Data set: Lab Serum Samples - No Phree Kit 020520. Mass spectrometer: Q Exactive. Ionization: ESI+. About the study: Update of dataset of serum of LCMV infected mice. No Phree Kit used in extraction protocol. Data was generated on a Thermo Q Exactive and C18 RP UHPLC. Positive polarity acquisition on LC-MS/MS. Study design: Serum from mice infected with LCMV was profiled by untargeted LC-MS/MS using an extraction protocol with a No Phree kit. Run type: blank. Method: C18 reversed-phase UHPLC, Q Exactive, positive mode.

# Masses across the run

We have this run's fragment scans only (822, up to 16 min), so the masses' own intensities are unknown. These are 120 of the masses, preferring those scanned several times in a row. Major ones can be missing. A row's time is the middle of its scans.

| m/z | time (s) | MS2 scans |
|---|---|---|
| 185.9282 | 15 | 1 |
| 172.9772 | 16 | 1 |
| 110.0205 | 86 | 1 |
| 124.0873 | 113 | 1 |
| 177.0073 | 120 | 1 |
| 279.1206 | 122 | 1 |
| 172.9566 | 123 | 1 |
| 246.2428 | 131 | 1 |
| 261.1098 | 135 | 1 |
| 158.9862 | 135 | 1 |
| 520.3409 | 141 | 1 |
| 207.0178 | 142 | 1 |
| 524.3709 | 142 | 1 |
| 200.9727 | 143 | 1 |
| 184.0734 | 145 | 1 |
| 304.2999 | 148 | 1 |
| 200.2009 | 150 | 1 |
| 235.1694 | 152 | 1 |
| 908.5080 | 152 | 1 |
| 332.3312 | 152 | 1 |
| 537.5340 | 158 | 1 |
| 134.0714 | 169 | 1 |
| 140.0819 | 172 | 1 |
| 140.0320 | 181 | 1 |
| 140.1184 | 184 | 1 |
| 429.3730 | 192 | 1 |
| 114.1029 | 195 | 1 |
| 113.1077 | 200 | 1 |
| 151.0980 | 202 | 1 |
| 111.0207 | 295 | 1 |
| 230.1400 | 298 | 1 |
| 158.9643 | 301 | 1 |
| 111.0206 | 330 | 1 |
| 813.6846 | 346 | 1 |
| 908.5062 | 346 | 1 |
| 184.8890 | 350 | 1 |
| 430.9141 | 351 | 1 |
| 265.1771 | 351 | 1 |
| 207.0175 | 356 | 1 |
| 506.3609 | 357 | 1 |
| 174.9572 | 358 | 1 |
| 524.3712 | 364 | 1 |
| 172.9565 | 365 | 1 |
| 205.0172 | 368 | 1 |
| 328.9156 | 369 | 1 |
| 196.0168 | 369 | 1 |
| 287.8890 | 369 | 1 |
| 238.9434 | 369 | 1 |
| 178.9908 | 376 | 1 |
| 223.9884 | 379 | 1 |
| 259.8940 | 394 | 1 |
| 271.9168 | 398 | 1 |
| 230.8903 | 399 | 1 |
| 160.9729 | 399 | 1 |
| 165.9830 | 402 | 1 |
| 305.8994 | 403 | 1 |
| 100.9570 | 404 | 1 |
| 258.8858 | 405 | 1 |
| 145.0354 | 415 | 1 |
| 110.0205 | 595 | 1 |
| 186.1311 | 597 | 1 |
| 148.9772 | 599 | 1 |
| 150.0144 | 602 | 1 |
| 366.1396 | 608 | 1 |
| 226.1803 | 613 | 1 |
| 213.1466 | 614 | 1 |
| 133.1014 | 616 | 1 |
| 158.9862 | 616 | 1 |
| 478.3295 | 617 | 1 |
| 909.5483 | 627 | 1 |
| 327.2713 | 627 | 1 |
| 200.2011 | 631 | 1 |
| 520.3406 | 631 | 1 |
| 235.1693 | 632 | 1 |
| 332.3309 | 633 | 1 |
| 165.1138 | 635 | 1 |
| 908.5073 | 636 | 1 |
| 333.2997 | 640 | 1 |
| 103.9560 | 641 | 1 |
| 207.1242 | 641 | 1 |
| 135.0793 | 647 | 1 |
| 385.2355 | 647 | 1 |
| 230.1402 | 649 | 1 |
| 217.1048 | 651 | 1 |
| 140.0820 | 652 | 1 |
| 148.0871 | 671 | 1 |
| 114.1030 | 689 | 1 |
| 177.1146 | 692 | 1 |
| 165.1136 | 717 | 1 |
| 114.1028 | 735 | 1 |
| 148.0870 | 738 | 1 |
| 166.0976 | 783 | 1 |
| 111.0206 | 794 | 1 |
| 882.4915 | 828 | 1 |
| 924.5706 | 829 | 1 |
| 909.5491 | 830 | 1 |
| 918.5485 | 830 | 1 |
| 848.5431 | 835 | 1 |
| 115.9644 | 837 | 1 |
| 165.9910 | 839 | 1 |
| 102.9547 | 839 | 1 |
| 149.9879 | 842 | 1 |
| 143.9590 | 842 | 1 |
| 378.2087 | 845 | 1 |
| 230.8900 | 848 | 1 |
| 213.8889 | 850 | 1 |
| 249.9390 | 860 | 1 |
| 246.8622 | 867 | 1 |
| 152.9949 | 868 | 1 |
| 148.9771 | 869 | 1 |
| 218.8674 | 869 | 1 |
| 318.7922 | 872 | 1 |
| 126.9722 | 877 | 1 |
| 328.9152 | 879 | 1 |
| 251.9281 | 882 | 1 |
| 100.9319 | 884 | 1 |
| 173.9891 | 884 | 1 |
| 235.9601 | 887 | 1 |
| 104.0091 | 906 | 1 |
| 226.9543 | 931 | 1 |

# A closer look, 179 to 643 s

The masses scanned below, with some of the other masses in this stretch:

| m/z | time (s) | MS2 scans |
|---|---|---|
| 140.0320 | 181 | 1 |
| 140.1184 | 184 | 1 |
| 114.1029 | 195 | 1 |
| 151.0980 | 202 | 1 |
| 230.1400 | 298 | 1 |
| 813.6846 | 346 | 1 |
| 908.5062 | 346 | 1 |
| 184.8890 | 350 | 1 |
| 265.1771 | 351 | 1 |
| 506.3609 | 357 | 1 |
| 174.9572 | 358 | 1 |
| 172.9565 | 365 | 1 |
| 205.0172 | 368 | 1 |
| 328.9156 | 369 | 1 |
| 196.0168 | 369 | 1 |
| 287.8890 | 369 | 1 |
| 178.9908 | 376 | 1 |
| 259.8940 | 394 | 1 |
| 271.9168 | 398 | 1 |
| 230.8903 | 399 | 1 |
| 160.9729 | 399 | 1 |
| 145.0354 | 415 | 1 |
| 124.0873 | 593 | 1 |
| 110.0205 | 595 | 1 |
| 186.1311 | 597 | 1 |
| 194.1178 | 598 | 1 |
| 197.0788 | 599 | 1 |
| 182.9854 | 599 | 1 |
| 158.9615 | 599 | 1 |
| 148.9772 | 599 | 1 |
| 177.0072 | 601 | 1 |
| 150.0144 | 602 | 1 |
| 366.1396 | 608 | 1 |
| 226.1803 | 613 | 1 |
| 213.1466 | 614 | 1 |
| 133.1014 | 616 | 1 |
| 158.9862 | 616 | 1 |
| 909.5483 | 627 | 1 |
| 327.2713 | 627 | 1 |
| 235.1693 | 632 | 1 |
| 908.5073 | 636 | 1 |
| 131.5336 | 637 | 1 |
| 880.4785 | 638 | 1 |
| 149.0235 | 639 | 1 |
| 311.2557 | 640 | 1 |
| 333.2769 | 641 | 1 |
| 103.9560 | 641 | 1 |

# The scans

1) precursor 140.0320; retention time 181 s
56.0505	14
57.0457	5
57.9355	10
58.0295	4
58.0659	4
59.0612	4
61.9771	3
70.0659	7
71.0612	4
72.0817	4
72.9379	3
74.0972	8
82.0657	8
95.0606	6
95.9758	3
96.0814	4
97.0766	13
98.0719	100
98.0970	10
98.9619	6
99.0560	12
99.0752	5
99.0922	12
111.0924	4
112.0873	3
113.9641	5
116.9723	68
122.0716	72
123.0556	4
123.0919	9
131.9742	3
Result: Formula: undetermined. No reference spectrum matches.

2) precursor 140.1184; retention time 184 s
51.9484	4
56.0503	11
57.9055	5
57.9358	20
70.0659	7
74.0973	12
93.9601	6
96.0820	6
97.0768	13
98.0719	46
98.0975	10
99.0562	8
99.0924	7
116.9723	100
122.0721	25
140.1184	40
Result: Mass differences fit C3H6 to 98.0719. Composition C7H14N3+; not identified further.

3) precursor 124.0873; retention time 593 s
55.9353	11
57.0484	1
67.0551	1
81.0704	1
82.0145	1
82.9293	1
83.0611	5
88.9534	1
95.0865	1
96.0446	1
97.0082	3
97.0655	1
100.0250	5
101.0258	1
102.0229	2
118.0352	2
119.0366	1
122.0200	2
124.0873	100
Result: Tentative composition C6H10N3+. This spectrum alone may not be enough to confirm it.

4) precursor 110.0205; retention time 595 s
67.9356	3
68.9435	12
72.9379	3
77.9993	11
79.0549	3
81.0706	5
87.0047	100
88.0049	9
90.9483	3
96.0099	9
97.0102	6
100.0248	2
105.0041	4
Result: Likely inorganic or metal-containing ion. A better scan would help confirm this.

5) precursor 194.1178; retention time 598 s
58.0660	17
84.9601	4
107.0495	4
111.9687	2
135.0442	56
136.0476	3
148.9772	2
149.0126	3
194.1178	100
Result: Mass differences fit C3H9N to 135.0442. Composition C11H16NO2+; not identified further. A better scan would help confirm this.
Structure candidates for C11H16NO2 [M]+, most likely first:
- (4-carboxyphenyl)methyl-trimethylazanium, C[N+](C)(C)Cc1ccc(C(=O)O)cc1 (47%)
- other (53%)

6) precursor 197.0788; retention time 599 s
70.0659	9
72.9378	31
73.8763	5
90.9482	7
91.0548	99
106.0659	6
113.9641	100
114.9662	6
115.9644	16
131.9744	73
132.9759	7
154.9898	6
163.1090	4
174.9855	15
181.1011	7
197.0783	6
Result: Likely inorganic or metal-containing ion.

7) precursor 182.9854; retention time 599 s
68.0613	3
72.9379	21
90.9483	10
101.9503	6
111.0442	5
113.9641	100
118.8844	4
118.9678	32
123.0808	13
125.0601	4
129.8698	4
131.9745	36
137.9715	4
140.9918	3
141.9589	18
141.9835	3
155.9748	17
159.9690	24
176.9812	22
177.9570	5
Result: Likely inorganic or metal-containing ion.

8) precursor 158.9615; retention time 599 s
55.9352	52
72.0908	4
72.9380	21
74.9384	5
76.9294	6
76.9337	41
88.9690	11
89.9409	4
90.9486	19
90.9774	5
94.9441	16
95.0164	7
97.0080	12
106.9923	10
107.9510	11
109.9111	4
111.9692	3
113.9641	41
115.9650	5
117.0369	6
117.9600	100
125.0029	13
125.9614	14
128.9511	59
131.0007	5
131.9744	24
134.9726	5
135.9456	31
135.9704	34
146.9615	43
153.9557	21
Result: Likely salt cluster ion.

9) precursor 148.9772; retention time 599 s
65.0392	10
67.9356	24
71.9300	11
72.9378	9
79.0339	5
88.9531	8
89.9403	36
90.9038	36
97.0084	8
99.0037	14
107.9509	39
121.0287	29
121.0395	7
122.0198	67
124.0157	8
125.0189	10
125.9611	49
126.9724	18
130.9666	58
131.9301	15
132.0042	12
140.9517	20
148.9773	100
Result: Likely inorganic or metal-containing ion.

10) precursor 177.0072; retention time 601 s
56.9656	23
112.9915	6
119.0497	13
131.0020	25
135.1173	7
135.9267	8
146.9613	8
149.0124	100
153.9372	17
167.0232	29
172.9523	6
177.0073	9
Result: Probably not a sample metabolite as such: calcium adduct ion, CaC4H9O5+.

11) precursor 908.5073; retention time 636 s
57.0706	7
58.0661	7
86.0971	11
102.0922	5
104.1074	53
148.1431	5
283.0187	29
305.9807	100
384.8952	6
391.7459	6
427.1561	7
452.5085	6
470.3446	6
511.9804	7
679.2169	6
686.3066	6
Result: Low-mass fragments fit 104.1074 C5H14NO+, 102.0922 C5H12NO+, 86.0971 C5H12N+, 57.0706 C4H9+. Often a marker: 104.1074 (choline); isomers are possible. Formula: undetermined. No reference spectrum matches.

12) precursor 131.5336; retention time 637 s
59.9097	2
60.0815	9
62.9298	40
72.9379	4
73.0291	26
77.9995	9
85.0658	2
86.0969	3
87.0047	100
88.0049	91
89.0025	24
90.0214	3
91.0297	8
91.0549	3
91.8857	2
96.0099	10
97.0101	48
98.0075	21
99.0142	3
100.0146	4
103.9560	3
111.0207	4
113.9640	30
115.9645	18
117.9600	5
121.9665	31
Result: Formula: undetermined. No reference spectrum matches.

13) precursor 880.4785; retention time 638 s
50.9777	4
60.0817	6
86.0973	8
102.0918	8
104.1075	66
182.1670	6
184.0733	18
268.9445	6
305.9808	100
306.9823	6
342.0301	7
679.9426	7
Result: Low-mass fragments fit 104.1075 C5H14NO+, 102.0918 C5H12NO+, 86.0973 C5H12N+. Often a marker: 104.1075 (choline); isomers are possible. Formula: undetermined. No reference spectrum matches.

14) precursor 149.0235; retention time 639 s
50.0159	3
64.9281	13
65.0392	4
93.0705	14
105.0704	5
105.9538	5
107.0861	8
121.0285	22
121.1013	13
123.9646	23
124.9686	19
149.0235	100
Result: Mass differences fit CO to 121.0285. Composition C8H5O3+; not identified further.

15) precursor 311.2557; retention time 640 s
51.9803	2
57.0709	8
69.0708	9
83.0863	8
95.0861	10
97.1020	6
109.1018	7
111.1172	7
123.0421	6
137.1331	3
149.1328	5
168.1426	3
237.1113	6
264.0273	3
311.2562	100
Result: Low-mass fragments fit 111.1172 C8H15+, 109.1018 C8H13+, 97.1020 C7H13+, 95.0861 C7H11+, 83.0863 C6H11+. Formula: undetermined. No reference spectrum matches.

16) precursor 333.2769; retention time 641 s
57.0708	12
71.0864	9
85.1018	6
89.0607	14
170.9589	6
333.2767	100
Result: Tentative composition C20H38NaO2+.

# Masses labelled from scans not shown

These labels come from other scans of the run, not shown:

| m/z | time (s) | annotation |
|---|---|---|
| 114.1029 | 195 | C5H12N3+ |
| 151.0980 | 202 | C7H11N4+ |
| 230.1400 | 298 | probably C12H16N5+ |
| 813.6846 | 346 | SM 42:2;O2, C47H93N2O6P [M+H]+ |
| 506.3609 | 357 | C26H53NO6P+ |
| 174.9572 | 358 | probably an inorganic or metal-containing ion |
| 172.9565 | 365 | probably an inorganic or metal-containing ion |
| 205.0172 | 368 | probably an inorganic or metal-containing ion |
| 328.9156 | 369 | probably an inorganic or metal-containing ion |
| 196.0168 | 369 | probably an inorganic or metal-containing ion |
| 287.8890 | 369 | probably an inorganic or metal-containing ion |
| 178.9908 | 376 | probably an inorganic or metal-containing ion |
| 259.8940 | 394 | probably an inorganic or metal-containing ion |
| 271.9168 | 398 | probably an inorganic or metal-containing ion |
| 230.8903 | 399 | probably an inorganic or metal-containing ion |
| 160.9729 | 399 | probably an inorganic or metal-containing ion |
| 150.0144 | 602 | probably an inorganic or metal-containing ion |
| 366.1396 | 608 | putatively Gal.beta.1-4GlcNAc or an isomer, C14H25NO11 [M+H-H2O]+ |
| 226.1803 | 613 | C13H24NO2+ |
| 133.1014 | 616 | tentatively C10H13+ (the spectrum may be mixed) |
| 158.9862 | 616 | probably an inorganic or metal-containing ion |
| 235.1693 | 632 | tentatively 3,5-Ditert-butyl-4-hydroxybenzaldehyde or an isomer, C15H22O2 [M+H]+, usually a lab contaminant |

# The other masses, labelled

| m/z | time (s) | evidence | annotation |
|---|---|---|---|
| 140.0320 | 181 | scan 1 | no label |
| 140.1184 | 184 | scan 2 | probably C7H14N3+ |
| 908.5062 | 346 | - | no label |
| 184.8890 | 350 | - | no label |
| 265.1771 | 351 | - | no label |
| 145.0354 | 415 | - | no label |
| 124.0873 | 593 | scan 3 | tentatively C6H10N3+ |
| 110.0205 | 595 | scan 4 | probably an inorganic or metal-containing ion |
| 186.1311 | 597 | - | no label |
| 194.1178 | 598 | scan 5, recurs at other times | probably C11H16NO2+ (perhaps background, or a peak's tail) |
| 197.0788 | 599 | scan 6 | probably an inorganic or metal-containing ion |
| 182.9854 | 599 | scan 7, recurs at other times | probably an inorganic or metal-containing ion (perhaps background, or a peak's tail) |
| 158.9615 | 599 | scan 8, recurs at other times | probably a salt cluster ion (perhaps background, or a peak's tail) |
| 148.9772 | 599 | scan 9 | probably an inorganic or metal-containing ion |
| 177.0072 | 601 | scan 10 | probably a calcium adduct ion |
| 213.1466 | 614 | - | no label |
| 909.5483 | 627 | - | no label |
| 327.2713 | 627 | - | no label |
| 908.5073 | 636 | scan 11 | no label |
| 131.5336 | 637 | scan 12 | no label |
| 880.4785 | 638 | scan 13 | no label |
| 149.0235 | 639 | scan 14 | probably C8H5O3+ |
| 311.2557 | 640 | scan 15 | no label |
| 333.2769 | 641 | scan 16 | tentatively C20H38NaO2+ |
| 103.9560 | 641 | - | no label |